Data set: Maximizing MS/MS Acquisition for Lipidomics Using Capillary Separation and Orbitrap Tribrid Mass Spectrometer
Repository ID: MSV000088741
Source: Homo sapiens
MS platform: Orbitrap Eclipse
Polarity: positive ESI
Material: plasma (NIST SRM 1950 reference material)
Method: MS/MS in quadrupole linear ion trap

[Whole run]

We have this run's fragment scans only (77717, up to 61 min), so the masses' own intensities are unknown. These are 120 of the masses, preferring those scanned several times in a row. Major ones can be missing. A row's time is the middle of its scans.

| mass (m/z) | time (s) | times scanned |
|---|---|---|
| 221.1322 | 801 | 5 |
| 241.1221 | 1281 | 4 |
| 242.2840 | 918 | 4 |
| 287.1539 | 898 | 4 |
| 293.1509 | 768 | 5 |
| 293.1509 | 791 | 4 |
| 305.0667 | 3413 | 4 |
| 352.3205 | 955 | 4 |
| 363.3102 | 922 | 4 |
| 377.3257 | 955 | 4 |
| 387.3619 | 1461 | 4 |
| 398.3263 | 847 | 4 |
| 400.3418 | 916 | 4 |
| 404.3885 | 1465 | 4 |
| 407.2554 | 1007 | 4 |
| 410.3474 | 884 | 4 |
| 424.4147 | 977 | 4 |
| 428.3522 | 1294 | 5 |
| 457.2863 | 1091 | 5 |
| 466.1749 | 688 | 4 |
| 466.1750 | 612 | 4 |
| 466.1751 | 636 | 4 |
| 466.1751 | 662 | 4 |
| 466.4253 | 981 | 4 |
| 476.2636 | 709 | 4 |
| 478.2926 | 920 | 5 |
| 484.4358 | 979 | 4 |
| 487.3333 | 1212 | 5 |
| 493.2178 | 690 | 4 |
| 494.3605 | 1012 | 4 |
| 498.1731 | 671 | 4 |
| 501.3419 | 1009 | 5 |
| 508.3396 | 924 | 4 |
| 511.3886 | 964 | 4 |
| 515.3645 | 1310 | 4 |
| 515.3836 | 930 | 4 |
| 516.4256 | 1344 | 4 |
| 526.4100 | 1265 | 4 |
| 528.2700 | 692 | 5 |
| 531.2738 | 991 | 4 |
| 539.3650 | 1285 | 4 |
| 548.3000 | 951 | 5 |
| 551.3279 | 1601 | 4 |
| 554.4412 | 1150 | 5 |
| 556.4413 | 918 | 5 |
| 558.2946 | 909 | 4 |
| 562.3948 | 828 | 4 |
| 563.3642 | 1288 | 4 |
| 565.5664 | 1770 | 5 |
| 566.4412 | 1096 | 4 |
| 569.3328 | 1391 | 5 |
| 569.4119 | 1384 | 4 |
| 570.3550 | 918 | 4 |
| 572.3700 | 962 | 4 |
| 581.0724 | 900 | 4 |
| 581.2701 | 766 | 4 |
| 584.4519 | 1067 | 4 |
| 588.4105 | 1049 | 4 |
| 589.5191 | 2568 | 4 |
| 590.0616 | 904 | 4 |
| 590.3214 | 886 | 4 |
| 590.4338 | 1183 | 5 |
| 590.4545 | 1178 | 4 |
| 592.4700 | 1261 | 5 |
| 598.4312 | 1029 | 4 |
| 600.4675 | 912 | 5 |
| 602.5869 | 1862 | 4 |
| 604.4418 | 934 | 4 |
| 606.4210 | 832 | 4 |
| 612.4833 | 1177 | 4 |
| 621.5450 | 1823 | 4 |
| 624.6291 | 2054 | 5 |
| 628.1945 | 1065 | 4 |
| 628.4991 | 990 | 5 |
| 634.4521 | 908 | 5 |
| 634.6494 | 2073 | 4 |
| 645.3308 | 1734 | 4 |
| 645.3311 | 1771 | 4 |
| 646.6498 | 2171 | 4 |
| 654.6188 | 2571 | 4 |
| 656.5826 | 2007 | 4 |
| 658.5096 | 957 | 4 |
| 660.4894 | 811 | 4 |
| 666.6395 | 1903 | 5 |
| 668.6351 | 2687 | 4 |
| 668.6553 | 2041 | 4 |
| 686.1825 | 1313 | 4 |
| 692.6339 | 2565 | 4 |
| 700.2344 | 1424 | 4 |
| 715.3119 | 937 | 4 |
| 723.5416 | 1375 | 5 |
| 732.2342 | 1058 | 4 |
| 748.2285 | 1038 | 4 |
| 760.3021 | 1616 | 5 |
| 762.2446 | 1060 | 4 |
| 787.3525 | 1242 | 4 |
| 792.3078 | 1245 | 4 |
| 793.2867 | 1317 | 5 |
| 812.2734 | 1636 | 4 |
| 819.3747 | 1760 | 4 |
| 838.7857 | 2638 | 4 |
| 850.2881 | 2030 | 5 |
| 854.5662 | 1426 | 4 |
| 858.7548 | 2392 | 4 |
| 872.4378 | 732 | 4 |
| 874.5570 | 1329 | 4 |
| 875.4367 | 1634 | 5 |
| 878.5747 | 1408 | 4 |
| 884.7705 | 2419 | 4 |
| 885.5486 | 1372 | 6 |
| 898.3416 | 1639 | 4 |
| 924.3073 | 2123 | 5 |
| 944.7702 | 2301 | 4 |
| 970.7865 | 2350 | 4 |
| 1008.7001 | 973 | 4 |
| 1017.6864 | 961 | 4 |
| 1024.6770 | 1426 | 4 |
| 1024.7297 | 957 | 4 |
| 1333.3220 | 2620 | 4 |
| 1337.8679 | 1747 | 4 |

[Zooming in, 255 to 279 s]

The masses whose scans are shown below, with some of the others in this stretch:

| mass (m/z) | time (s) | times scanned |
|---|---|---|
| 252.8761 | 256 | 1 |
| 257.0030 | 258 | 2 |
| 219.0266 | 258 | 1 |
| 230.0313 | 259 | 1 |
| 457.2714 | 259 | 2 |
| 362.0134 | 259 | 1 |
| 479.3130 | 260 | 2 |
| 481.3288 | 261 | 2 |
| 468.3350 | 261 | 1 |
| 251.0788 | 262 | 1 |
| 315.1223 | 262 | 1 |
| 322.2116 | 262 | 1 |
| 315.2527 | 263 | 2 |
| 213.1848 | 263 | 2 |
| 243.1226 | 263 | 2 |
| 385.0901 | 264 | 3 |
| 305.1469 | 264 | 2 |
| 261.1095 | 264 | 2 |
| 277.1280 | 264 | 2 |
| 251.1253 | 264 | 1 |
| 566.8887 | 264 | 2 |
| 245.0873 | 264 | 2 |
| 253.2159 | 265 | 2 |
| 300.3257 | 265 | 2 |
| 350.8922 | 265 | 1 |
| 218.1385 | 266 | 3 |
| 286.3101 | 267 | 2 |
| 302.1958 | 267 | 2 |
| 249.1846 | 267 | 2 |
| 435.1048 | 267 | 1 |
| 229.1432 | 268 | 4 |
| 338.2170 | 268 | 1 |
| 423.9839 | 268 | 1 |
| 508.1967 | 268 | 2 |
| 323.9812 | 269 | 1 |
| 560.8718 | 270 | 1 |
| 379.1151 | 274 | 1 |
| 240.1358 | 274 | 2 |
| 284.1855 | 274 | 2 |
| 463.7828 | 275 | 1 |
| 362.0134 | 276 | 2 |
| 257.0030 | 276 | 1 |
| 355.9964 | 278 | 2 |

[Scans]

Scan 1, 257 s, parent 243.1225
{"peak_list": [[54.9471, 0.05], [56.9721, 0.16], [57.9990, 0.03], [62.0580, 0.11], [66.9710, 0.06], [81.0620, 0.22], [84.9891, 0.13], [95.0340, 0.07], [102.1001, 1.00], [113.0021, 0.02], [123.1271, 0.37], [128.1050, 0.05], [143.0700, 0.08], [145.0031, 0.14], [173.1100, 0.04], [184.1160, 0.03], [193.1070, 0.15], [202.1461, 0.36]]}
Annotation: Ion formula probably C12H19O5+. This ion alone may not settle the call. Much of the strong signal is not assigned to this ion.

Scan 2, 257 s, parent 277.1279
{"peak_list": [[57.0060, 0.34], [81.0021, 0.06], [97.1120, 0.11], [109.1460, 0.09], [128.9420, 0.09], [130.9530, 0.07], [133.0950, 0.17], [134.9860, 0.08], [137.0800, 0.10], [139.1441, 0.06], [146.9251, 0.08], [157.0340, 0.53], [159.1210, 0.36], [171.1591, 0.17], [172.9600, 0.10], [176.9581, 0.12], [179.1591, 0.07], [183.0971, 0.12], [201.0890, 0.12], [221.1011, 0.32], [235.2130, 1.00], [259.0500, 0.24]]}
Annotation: Ion formula probably C12H21O7+. This scan alone may not settle the call. Much of the strong signal is not assigned to this ion.

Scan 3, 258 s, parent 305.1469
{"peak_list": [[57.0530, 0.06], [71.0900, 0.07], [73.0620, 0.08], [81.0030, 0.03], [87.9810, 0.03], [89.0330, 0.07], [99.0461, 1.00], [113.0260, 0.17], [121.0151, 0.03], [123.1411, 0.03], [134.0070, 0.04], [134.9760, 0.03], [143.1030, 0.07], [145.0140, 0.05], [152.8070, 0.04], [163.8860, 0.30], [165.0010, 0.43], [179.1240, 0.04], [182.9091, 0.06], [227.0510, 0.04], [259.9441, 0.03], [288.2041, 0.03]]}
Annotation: Ion formula probably C14H22N2NaO4+. This ion alone may not settle the call. Much of the strong signal is not assigned to this ion.

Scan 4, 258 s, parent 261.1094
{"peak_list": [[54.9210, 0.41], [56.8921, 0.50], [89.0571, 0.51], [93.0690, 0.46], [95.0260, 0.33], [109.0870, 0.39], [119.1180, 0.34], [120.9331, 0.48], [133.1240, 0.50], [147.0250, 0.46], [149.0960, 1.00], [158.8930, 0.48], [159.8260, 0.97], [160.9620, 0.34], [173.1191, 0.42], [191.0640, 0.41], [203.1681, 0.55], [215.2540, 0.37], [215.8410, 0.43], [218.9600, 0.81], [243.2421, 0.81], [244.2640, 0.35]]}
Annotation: No annotation.

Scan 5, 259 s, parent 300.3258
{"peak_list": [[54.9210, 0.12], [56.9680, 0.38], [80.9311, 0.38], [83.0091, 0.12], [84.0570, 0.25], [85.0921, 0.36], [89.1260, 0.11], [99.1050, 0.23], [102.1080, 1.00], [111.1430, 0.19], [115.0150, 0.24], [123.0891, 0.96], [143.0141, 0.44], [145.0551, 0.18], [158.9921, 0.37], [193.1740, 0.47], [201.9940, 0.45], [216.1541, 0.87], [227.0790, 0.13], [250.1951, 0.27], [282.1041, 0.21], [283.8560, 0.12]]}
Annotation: Unknown.

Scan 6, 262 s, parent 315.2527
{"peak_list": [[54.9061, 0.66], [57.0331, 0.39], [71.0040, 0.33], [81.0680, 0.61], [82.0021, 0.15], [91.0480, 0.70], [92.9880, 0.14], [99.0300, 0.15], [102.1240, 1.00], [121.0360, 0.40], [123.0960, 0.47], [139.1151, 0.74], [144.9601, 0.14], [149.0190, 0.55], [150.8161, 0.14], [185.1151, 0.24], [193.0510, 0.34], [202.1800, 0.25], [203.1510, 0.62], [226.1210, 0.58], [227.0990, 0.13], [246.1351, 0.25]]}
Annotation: Ion formula probably C18H35O4+. The call may need more than this one scan. Much of the strong signal is not assigned to this ion.

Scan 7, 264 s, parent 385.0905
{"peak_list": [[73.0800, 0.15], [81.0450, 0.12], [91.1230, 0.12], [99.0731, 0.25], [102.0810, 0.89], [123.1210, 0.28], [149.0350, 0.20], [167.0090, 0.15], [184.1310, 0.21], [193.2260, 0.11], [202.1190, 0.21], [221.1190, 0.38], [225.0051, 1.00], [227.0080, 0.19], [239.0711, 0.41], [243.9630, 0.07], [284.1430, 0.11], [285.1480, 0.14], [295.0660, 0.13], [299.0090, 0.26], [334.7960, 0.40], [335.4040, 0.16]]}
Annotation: Likely siloxane background ion. This scan alone may not settle the call.

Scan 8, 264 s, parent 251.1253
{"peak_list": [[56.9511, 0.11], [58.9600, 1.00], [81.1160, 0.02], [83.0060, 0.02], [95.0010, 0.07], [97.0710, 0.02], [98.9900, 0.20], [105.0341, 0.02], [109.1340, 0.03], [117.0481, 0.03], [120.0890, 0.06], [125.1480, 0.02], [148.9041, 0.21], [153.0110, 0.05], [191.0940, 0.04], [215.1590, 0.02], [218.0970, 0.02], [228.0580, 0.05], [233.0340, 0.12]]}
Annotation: Ion formula probably C12H20NaO4+. This ion alone may not settle the call. Much of the strong signal is not assigned to this ion.

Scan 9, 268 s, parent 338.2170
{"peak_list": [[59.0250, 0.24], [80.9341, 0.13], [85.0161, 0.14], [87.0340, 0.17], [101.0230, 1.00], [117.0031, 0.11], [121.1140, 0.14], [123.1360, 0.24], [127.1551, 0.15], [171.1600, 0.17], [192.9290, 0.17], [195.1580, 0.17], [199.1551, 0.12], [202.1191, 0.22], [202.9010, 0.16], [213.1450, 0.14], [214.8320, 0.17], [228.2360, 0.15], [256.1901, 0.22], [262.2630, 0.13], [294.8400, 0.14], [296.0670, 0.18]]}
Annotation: Unknown.

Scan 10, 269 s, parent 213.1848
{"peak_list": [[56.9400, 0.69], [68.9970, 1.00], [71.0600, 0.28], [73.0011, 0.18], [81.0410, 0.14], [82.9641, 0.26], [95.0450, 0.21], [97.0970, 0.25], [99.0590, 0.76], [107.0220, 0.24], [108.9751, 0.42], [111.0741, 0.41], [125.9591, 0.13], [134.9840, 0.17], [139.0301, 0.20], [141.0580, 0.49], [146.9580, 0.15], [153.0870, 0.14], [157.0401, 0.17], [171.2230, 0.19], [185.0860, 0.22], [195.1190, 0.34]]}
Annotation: Ion formula probably C13H25O2+. Much of the strong signal is not assigned to this ion.

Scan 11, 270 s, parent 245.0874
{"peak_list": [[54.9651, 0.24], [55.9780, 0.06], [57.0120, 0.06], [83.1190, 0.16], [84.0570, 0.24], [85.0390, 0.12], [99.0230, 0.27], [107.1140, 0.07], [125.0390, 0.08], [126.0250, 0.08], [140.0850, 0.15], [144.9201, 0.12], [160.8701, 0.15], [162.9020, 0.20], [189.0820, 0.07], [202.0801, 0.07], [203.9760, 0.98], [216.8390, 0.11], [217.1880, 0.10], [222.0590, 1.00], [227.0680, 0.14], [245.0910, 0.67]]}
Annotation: No confident match or formula.

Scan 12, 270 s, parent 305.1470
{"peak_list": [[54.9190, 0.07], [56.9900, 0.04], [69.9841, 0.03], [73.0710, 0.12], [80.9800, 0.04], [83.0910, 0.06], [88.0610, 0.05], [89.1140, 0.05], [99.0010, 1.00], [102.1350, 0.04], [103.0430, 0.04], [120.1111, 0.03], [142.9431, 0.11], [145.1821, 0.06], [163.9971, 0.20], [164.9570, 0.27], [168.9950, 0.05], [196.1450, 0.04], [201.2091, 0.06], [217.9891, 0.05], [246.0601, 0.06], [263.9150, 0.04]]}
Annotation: Ion formula probably C14H22N2NaO4+. This ion alone may not settle the call. Much of the strong signal is not assigned to this ion.

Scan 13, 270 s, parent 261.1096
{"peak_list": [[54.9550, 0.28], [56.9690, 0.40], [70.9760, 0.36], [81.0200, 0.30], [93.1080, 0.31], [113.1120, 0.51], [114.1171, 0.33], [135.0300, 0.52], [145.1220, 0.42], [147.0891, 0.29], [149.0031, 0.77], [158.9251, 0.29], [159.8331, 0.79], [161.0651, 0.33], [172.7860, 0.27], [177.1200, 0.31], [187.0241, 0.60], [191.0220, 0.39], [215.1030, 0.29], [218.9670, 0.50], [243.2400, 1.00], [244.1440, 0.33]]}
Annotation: Losses from the precursor: CH2O2 to 215.1030.

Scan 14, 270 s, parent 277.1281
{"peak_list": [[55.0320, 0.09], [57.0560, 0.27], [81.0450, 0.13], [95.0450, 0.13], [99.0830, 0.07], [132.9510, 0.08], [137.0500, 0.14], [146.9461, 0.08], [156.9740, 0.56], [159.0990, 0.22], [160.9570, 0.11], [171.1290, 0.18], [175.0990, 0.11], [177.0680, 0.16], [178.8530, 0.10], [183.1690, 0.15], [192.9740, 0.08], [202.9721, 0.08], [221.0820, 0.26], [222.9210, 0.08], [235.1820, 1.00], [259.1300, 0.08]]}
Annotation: Not annotated.

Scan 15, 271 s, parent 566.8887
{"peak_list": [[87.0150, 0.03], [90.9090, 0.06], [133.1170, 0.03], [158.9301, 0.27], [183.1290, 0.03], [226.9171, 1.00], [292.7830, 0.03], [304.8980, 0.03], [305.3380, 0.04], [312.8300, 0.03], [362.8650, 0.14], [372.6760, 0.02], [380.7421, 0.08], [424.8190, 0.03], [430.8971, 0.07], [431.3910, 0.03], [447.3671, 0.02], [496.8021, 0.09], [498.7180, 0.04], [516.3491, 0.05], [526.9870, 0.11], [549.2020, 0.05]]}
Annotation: Likely salt cluster ion.

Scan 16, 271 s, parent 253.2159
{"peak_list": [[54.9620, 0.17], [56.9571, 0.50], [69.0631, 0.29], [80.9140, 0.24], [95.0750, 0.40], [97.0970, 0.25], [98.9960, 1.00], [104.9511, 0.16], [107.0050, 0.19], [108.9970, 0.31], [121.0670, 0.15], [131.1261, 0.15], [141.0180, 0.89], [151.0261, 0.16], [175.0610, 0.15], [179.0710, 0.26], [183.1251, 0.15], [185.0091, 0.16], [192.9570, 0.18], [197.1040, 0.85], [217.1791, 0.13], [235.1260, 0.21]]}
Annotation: No confident match or formula.

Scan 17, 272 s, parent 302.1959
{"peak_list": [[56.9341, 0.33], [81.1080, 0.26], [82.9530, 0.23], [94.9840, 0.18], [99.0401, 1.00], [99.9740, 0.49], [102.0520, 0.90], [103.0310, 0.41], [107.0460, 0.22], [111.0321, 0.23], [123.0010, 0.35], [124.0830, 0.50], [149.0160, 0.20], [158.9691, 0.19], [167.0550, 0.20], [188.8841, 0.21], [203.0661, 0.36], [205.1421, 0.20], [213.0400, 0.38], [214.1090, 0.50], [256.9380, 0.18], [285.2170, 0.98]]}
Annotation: Unassigned.

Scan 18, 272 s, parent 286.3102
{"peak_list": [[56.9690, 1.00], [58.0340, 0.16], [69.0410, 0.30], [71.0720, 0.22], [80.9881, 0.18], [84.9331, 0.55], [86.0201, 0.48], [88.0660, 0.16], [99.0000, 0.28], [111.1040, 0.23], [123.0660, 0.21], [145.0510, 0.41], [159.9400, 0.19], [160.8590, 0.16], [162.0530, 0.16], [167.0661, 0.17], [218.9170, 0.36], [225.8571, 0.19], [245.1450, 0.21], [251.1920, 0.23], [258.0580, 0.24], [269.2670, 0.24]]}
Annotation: Unassigned.

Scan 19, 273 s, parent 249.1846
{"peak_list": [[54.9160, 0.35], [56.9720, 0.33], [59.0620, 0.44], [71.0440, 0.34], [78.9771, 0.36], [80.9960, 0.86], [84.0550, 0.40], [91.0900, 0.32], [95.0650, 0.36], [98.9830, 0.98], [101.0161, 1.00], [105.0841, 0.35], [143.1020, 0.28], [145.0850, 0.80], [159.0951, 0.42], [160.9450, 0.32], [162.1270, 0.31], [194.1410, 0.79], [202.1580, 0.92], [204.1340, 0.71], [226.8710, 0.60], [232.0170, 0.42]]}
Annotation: Unknown.

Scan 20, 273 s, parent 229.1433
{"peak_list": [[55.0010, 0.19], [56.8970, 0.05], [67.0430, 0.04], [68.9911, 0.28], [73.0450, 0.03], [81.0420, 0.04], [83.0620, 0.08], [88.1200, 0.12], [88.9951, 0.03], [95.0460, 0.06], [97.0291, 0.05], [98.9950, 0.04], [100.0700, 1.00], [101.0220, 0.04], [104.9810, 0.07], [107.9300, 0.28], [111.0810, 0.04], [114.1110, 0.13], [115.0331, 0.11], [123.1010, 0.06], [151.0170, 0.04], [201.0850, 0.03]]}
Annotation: Ion formula probably C12H21O4+. This ion alone may not settle the call. Much of the strong signal is not assigned to this ion.

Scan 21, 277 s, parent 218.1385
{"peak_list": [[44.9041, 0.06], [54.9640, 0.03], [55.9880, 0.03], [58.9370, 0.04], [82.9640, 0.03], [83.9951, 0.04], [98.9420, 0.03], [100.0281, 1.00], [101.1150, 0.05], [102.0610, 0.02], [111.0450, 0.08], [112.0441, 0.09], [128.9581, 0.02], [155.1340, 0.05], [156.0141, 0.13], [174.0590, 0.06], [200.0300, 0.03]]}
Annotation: Ion formula probably C10H20NO4+. Much of the strong signal is not assigned to this ion.

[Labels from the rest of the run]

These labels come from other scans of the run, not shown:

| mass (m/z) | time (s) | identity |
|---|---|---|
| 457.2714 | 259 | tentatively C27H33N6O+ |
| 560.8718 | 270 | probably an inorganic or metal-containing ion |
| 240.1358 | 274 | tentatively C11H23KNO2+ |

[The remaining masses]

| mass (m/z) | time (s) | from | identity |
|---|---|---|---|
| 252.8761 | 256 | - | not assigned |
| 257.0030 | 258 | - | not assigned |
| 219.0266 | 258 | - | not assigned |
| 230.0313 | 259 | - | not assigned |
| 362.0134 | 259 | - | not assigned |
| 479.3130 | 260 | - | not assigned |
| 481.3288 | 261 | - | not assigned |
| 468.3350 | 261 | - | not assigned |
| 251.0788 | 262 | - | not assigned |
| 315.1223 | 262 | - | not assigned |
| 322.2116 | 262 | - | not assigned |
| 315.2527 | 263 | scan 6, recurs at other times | tentatively C18H35O4+ (the spectrum may be mixed) (perhaps background, or a peak's tail) |
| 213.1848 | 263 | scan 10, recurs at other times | tentatively C13H25O2+ (the spectrum may be mixed) (perhaps background, or a peak's tail) |
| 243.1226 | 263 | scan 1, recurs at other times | tentatively C12H19O5+ (the spectrum may be mixed) (perhaps background, or a peak's tail) |
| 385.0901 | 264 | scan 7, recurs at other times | probably a siloxane background ion (perhaps background, or a peak's tail) |
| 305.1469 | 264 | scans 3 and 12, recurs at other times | tentatively C14H22N2NaO4+ (the spectrum may be mixed) (perhaps background, or a peak's tail) |
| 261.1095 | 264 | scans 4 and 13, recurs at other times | not assigned (perhaps background, or a peak's tail) |
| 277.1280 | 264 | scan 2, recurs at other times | tentatively C12H21O7+ (the spectrum may be mixed) (perhaps background, or a peak's tail) |
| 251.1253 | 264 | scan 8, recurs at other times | tentatively C12H20NaO4+ (the spectrum may be mixed) (perhaps background, or a peak's tail) |
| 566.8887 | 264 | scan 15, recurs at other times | probably a salt cluster ion (perhaps background, or a peak's tail) |
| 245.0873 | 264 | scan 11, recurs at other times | not assigned (perhaps background, or a peak's tail) |
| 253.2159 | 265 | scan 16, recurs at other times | not assigned (perhaps background, or a peak's tail) |
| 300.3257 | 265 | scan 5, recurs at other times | not assigned (perhaps background, or a peak's tail) |
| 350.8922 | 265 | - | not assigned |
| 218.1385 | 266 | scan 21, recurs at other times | tentatively C10H20NO4+ (the spectrum may be mixed) (perhaps background, or a peak's tail) |
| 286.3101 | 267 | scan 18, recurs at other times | not assigned (perhaps background, or a peak's tail) |
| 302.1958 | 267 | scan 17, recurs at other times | not assigned (perhaps background, or a peak's tail) |
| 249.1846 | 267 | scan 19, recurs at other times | not assigned (perhaps background, or a peak's tail) |
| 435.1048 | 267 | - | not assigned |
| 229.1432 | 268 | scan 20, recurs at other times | tentatively C12H21O4+ (the spectrum may be mixed) (perhaps background, or a peak's tail) |
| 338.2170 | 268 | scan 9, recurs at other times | not assigned (perhaps background, or a peak's tail) |
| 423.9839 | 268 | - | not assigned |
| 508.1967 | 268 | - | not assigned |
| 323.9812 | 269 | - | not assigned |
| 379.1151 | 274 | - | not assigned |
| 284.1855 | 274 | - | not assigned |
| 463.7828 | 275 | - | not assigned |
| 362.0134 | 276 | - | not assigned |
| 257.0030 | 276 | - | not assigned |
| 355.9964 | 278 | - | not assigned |